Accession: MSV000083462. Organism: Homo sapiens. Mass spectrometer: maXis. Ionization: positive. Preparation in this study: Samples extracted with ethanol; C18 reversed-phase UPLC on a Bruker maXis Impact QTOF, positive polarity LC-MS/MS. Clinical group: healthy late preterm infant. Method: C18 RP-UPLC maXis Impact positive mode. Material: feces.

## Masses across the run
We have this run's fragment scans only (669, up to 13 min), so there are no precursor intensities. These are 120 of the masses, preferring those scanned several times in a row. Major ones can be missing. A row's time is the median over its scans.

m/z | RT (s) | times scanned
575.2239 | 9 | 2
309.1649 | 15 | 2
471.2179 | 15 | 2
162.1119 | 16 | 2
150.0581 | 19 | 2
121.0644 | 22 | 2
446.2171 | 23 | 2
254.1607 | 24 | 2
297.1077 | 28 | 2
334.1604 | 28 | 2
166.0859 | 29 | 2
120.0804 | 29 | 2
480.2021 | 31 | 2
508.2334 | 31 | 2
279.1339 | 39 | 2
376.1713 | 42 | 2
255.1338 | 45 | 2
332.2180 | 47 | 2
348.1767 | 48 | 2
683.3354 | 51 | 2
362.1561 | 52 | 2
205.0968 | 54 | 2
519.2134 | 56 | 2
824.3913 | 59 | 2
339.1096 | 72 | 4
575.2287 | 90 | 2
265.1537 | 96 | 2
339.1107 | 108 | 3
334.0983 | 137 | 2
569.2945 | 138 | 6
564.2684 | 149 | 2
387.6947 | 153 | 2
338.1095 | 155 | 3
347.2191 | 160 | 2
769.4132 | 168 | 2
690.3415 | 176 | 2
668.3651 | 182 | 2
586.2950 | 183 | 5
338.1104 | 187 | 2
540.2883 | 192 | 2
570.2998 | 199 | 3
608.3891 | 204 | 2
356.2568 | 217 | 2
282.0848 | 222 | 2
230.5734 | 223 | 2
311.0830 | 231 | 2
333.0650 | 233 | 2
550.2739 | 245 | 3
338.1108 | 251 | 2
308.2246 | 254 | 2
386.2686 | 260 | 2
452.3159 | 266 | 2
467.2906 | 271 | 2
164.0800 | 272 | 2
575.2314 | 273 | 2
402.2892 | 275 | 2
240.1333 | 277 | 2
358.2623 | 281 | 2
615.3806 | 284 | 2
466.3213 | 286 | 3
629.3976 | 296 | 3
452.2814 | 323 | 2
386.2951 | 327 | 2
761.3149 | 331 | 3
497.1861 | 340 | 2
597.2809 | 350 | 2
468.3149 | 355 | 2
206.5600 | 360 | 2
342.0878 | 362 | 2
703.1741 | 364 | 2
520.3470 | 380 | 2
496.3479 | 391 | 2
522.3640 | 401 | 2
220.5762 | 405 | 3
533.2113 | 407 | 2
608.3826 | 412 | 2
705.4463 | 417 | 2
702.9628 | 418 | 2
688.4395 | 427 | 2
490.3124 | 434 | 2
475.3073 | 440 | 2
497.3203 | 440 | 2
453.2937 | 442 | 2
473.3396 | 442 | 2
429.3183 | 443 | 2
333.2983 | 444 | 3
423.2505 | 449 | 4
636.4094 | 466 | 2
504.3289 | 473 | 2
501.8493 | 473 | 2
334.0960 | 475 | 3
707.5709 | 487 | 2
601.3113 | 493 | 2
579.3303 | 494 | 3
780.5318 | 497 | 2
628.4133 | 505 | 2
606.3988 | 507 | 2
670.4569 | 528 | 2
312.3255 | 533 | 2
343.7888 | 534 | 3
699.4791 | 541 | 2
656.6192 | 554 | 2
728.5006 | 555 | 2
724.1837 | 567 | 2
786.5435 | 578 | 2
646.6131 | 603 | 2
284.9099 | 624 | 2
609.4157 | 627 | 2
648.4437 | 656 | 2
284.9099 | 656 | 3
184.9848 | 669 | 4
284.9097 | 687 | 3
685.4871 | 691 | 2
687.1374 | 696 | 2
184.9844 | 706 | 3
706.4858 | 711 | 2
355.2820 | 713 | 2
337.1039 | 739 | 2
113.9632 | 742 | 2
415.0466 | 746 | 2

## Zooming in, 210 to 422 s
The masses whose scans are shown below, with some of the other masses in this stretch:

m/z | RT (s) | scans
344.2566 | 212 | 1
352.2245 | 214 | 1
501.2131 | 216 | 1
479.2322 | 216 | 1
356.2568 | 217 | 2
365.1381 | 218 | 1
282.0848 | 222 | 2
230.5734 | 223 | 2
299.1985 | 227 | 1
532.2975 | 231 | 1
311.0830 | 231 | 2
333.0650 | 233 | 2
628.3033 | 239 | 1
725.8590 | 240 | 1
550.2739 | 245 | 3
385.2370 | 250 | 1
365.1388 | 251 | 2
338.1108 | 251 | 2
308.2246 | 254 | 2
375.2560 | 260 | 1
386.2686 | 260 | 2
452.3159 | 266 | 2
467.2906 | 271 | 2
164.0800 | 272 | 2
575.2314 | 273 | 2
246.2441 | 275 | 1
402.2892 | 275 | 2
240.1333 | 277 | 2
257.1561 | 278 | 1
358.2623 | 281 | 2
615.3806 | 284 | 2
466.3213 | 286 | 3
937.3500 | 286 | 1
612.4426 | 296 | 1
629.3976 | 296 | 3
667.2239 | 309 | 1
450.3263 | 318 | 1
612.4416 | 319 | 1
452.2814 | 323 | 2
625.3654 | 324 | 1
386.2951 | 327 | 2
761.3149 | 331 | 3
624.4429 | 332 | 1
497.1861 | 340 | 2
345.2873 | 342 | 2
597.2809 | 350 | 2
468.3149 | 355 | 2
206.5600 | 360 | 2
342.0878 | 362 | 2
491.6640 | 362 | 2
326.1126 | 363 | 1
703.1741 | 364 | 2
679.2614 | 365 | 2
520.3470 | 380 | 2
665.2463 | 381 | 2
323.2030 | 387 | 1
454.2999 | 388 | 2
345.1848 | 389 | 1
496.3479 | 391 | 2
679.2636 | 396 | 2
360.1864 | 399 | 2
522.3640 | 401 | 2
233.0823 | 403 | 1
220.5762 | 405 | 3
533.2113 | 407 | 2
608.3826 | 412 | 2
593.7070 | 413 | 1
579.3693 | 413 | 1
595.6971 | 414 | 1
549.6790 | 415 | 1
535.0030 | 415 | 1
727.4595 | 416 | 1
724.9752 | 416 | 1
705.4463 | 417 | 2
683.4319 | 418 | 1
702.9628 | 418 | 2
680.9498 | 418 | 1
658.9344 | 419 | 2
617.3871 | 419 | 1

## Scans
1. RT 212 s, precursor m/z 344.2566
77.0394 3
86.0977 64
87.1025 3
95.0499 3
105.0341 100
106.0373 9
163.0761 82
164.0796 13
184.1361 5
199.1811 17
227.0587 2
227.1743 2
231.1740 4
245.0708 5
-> C17H34N3O4+; most likely C17H33N3O4 as [M+H]+. No structure assigned. A better scan would help confirm this.
Possible structures for C17H33N3O4 [M+H]+ (probability): Leu-Leu-Val, CC(C)CC(N)C(=O)NC(CC(C)C)C(=O)NC(C(=O)O)C(C)C: 0.05 | Ile-Leu-Val, CCC(C)C(N)C(=O)NC(CC(C)C)C(=O)NC(C(=O)O)C(C)C: 0.03 | Leu-Ile-Val, CCC(C)C(NC(=O)C(N)CC(C)C)C(=O)NC(C(=O)O)C(C)C: 0.03 | none of these: 0.89
Fragment ions: 86.0977 C5H12N+ | 105.0341 C7H5O+ | 163.0761 C10H11O2+ | 199.1811 C11H23N2O+

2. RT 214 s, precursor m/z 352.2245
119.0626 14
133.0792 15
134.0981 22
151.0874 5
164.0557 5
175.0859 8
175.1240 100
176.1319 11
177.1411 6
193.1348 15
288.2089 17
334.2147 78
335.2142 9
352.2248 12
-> C18H30N3O4+; most likely C18H29N3O4 as [M+H]+. No structure assigned. A better scan would help confirm this.
Fragment ions: 134.0981 C9H12N+ | 151.0874 C8H11N2O+ | 175.0859 C10H11N2O+ | 175.1240 C11H15N2+ | 193.1348 C11H17N2O+ | 288.2089 C17H26N3O+ | 334.2147 C18H28N3O3+ | 352.2248 C18H30N3O4+ precursor

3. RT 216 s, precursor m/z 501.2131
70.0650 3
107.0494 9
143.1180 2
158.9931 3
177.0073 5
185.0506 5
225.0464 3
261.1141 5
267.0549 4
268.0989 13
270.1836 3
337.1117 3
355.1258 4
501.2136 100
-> Small ions: 70.0650 C4H8N+. Formula: undetermined. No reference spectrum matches.

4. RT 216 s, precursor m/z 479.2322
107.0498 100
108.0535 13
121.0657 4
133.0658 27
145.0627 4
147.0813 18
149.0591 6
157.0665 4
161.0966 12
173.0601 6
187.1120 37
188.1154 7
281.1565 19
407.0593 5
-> [M+H]+ of C25H34O9; a weak lead is OCC1OC(OC(CCc2ccc(O)cc2)CC(O)CCc2ccc(O)cc2)C(O)C(O)C1O or something close to it.
Fragment ions: 107.0498 C7H7O+ | 133.0658 C9H9O+ | 147.0813 C10H11O+ | 149.0591 C9H9O2+ | 161.0966 C11H13O+ | 173.0601 C11H9O2+ | 187.1120 C13H15O+ | 281.1565 C12H25O7+

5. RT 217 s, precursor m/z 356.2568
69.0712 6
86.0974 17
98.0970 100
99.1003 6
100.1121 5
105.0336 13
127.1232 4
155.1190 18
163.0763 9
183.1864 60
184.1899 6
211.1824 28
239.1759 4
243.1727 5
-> Ion formula probably C18H34N3O4+.
Fragment ions: 69.0712 C5H9+ | 86.0974 C5H12N+ | 98.0970 C6H12N+ | 100.1121 C6H14N+ | 105.0336 C7H5O+ | 127.1232 C7H15N2+ | 155.1190 C8H15N2O+ | 163.0763 C10H11O2+ | 183.1864 C11H23N2+ | 211.1824 C12H23N2O+ | 243.1727 C17H23O+

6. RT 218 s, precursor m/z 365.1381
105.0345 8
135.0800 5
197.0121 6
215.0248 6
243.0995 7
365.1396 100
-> [M+Na]+ of C20H22O5; a weak lead is Di(propylene glycol) dibenzoate, CC(COCC(C)OC(=O)c1ccccc1)OC(=O)c1ccccc1 or something close to it. A better scan would help confirm this.
Possible structures for C20H22O5 [M+Na]+ (probability): Di(propylene glycol) dibenzoate, CC(COCC(C)OC(=O)c1ccccc1)OC(=O)c1ccccc1: 0.10 | 3-(3-benzoyloxypropoxy)propyl benzoate, O=C(OCCCOCCCOC(=O)c1ccccc1)c1ccccc1: 0.05 | 2-(2-benzoyloxypropoxy)propyl benzoate, CC(COC(=O)c1ccccc1)OCC(C)OC(=O)c1ccccc1: 0.04 | [2-(benzoyloxymethyl)-2-(hydroxymethyl)butyl] benzoate, CCC(CO)(COC(=O)c1ccccc1)COC(=O)c1ccccc1: 0.03 | none of these: 0.78
Fragment ions: 105.0345 C7H5O+ | 135.0800 C9H11O+

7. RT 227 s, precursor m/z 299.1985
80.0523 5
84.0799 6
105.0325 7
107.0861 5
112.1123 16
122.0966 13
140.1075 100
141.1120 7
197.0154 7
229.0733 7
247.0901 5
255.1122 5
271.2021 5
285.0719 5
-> C15H27N2O4+; most likely C15H26N2O4 as [M+H]+. No structure assigned. A better scan would help confirm this.
Fragment ions: 84.0799 C5H10N+ | 105.0325 C7H5O+ | 107.0861 C8H11+ | 112.1123 C7H14N+ | 122.0966 C8H12N+ | 140.1075 C8H14NO+ | 271.2021 C14H27N2O3+

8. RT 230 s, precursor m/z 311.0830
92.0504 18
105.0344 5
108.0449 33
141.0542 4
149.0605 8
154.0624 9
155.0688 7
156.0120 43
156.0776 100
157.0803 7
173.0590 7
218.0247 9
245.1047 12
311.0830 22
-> Likely Sulfadimethoxine, COc1cc(NS(=O)(=O)c2ccc(N)cc2)nc(OC)n1 (C12H14N4O4S, [M+H]+).
Possible structures for C12H14N4O4S [M+H]+ (probability): Sulfadimethoxine, COc1cc(NS(=O)(=O)c2ccc(N)cc2)nc(OC)n1: 0.79 | sulphamoprine, COc1cc(OC)nc(NS(=O)(=O)c2ccc(N)cc2)n1: 0.09 | Sulfadoxine, COc1ncnc(NS(=O)(=O)c2ccc(N)cc2)c1OC: 0.05 | none of these: 0.07
Fragment ions: 92.0504 C6H6N+ (piece *c1ccc(N)cc1) | 105.0344 C7H5O+ | 108.0449 C6H6NO+ | 141.0542 C7H9O3+ | 149.0605 C9H9O2+ | 155.0688 C8H11O3+ | 156.0120 C6H6NO2S+ (piece *S(=O)(=O)c1ccc(N)cc1) | 245.1047 C12H13N4O2+ | 311.0830 C12H15N4O4S+ precursor

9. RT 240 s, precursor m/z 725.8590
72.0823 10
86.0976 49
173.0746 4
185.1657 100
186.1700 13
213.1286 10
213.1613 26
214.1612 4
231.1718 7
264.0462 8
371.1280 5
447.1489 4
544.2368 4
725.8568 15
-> Small ions: 86.0976 C5H12N+, 72.0823 C4H10N+. Formula: undetermined. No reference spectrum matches.

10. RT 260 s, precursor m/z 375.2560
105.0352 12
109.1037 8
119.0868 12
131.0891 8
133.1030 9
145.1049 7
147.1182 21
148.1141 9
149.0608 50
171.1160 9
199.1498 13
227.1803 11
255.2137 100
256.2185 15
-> Tentative formulas, best first: C20H39O4S+, score 0.32. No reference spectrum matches.

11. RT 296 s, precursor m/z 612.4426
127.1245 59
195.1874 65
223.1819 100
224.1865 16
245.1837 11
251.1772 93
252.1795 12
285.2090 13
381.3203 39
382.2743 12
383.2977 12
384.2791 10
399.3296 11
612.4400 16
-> Small ions: 127.1245 C7H15N2+. Formula: undetermined. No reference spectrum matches.

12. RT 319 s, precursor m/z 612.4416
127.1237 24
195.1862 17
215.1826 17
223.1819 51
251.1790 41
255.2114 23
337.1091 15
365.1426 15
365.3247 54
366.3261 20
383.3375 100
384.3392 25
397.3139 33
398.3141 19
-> Small ions: 127.1237 C7H15N2+. Formula: undetermined. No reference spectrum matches.

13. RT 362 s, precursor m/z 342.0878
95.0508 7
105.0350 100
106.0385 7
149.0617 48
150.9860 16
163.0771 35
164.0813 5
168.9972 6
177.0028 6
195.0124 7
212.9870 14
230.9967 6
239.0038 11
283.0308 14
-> Small ions: 95.0508 C6H7O+. Formula: undetermined. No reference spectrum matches.

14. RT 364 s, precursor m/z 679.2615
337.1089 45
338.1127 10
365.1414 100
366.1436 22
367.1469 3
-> Tentative formulas, best first: C33H43O15+, score 0.44. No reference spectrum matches.

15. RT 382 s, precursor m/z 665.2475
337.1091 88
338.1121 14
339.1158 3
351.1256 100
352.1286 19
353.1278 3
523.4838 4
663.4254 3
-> Tentative formulas, best first: C32H41O15+, score 0.21. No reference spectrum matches.

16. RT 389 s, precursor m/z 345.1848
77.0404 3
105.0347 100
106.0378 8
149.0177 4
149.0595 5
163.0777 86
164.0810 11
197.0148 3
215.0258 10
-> Ion formula probably C15H31NaO5P+. Class: Organic phosphonic acids and derivatives. A better scan would help confirm this.
Possible structures for C15H31O5P [M+Na]+ (probability): butyl 3-dibutoxyphosphorylpropanoate, CCCCOC(=O)CCP(=O)(OCCCC)OCCCC: 0.29 | butyl 2-dibutoxyphosphorylpropanoate, CCCCOC(=O)C(C)P(=O)(OCCCC)OCCCC: 0.04 | none of these: 0.67
Fragment ions: 105.0347 C7H5O+ | 149.0595 C9H9O2+

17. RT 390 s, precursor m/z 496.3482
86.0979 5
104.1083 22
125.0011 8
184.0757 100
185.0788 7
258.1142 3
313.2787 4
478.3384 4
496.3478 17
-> Tentative formulas, best first: C24H50NO9+, score 0.87. If C24H50NO9+: fragment formulas: 184.0757 C12H10NO+, 104.1083 C5H14NO+, 86.0979 C5H12N+. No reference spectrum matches.

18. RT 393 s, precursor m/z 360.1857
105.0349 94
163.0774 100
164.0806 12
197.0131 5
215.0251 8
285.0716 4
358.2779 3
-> Tentative formulas, best first: C20H27ClN3O+, score 0.10. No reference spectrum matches.

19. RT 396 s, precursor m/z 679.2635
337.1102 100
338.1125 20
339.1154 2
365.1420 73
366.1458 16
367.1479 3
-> Tentative formulas, best first: C33H43O15+, score 0.23. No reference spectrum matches.

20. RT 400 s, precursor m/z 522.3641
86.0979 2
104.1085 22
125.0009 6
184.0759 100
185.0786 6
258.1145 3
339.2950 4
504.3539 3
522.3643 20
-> Tentative formulas, best first: C26H52NO9+, score 0.89. If right, neutral C26H51NO9, [M+H]+. If C26H52NO9+: peaks explained: 184.0759 C12H10NO+, 104.1085 C5H14NO+. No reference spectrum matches.

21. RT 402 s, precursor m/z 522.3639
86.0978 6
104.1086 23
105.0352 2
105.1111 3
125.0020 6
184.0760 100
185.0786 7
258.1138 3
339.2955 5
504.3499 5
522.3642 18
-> Small ions: 104.1086 C5H14NO+, 86.0978 C5H12N+. Formula: undetermined. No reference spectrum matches.

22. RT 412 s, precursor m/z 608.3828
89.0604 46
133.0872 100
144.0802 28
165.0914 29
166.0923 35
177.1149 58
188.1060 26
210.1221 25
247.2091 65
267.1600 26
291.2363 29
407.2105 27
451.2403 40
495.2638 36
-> Ion formula probably C26H58NO14+. A better scan would help confirm this.
Fragment ions: 89.0604 C4H9O2+ | 133.0872 C6H13O3+ | 165.0914 C10H13O2+ | 188.1060 C12H14NO+ | 267.1600 C15H23O4+

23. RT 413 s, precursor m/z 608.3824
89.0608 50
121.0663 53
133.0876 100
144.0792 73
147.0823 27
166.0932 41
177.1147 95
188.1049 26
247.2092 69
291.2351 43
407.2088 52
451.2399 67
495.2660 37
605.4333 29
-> Ion formula probably C26H58NO14+. A better scan would help confirm this.

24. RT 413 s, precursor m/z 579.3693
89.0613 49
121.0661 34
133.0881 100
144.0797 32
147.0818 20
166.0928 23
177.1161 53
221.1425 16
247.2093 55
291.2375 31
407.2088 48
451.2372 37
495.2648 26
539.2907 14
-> Small ions: 89.0613 C4H9O2+. Formula: undetermined. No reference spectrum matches.

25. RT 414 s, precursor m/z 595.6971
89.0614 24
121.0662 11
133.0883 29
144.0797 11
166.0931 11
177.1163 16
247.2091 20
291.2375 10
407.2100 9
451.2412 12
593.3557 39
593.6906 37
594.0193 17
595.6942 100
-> Small ions: 89.0614 C4H9O2+. Formula: undetermined. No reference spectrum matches.

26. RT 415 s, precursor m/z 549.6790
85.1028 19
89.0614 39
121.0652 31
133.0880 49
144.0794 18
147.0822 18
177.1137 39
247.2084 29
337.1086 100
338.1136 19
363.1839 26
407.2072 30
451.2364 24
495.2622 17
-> Small ions: 89.0614 C4H9O2+, 85.1028 C6H13+. Formula: undetermined. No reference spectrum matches.

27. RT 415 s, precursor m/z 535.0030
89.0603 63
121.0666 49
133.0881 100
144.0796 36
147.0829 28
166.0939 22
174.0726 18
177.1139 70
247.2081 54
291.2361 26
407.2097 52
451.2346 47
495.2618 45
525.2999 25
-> Small ions: 89.0603 C4H9O2+. Formula: undetermined. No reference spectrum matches.

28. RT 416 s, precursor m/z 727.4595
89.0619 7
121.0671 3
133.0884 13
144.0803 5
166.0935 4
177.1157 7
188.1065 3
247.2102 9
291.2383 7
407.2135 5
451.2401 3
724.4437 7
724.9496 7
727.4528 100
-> Ion formula probably C37H68NaO12+. This ion alone may not settle the call.

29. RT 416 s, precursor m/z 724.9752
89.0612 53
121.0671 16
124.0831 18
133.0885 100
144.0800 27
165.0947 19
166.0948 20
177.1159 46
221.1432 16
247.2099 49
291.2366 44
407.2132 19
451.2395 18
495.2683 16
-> Small ions: 89.0612 C4H9O2+. Formula: undetermined. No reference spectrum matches.

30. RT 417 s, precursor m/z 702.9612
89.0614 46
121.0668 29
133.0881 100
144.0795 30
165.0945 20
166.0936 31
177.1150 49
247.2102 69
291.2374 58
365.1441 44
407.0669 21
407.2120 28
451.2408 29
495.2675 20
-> Small ions: 89.0614 C4H9O2+. Formula: undetermined. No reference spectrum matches.

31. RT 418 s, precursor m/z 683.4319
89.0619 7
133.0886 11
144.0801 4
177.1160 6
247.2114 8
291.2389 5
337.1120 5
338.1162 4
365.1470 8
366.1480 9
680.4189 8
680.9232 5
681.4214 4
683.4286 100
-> Ion formula probably C35H64NaO11+. A better scan would help confirm this.

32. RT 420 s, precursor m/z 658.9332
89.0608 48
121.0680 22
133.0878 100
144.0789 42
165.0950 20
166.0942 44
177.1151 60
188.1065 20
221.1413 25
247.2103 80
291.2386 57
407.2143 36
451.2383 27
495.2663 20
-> Small ions: 89.0608 C4H9O2+. Formula: undetermined. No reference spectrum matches.

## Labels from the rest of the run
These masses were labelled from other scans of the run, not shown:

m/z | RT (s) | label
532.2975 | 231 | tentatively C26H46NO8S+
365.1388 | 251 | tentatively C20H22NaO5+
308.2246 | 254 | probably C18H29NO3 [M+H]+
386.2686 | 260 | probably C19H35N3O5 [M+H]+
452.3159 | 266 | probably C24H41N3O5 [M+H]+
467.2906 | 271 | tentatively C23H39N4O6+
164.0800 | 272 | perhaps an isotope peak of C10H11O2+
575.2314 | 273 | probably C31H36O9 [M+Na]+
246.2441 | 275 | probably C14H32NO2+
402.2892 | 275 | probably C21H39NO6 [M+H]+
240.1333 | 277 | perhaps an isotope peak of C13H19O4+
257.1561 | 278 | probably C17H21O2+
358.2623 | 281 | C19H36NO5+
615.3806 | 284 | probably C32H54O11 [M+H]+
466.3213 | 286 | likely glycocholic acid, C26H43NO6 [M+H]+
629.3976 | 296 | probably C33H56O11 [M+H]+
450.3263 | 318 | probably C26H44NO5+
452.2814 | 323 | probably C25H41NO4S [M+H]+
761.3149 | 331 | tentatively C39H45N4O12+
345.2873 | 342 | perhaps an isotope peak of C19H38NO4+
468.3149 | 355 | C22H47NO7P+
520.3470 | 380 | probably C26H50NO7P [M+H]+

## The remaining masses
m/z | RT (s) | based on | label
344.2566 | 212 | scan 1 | probably C17H33N3O4 [M+H]+
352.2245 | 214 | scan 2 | probably C18H29N3O4 [M+H]+
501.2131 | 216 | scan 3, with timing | probably [M+Na]+ of the molecule that gives 479.2322 (C25H34O9)
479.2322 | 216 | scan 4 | tentatively OCC1OC(OC(CCc2ccc(O)cc2)CC(O)CCc2ccc(O)cc2)C(O)C(O)C1O or an isomer, C25H34O9 [M+H]+
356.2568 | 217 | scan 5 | tentatively C18H34N3O4+
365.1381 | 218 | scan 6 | tentatively Di(propylene glycol) dibenzoate or an isomer, C20H22O5 [M+Na]+, usually a lab contaminant
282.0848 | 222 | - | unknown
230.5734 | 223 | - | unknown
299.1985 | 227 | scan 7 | probably C15H26N2O4 [M+H]+
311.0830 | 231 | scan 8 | likely Sulfadimethoxine, C12H14N4O4S [M+H]+, often an added standard
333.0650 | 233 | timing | probably [M+Na]+ of the molecule that gives 311.0830 (likely Sulfadimethoxine), often an added standard
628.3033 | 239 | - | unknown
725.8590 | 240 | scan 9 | unknown
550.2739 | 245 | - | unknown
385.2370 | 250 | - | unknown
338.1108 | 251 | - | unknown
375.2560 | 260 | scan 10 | unknown
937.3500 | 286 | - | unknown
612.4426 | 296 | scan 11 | unknown
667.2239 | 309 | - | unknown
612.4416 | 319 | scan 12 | unknown
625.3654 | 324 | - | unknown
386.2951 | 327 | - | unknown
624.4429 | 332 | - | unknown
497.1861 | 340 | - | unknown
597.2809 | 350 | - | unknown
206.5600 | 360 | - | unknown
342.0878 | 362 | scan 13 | unknown
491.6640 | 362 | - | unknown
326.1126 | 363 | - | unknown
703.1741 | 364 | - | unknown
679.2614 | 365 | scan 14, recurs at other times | unknown (perhaps background, or a peak's tail)
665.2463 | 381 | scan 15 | unknown
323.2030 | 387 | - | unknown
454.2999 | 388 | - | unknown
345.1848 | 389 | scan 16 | tentatively C15H31NaO5P+
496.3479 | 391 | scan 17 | unknown
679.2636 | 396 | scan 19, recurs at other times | unknown (perhaps background, or a peak's tail)
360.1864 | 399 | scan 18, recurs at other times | unknown (perhaps background, or a peak's tail)
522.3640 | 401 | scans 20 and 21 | unknown
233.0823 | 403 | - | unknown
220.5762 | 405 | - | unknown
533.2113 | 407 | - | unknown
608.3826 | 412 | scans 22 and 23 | tentatively C26H58NO14+
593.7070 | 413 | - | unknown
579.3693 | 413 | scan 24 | unknown
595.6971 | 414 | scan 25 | unknown
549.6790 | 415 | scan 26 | unknown
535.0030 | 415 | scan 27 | unknown
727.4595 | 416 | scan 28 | tentatively C37H68NaO12+
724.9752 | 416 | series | likely an ethoxylated polymer, in a series with steps of C2H4O
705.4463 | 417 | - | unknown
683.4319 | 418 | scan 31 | tentatively C35H64NaO11+
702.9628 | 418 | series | likely an ethoxylated polymer, in a series with steps of C2H4O
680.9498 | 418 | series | likely an ethoxylated polymer, in a series with steps of C2H4O
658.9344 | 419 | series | likely an ethoxylated polymer, in a series with steps of C2H4O
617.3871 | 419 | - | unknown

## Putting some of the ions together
- At 216 s, 2 masses probably come from one molecule, tentatively OCC1OC(OC(CCc2ccc(O)cc2)CC(O)CCc2ccc(O)cc2)C(O)C(O)C1O or an isomer (C25H34O9): 479.2322 [M+H]+ and 501.2131 [M+Na]+.
- At 231 s, 2 masses probably come from one molecule, likely Sulfadimethoxine (C12H14N4O4S), often an added standard: 311.0830 [M+H]+ and 333.0650 [M+Na]+.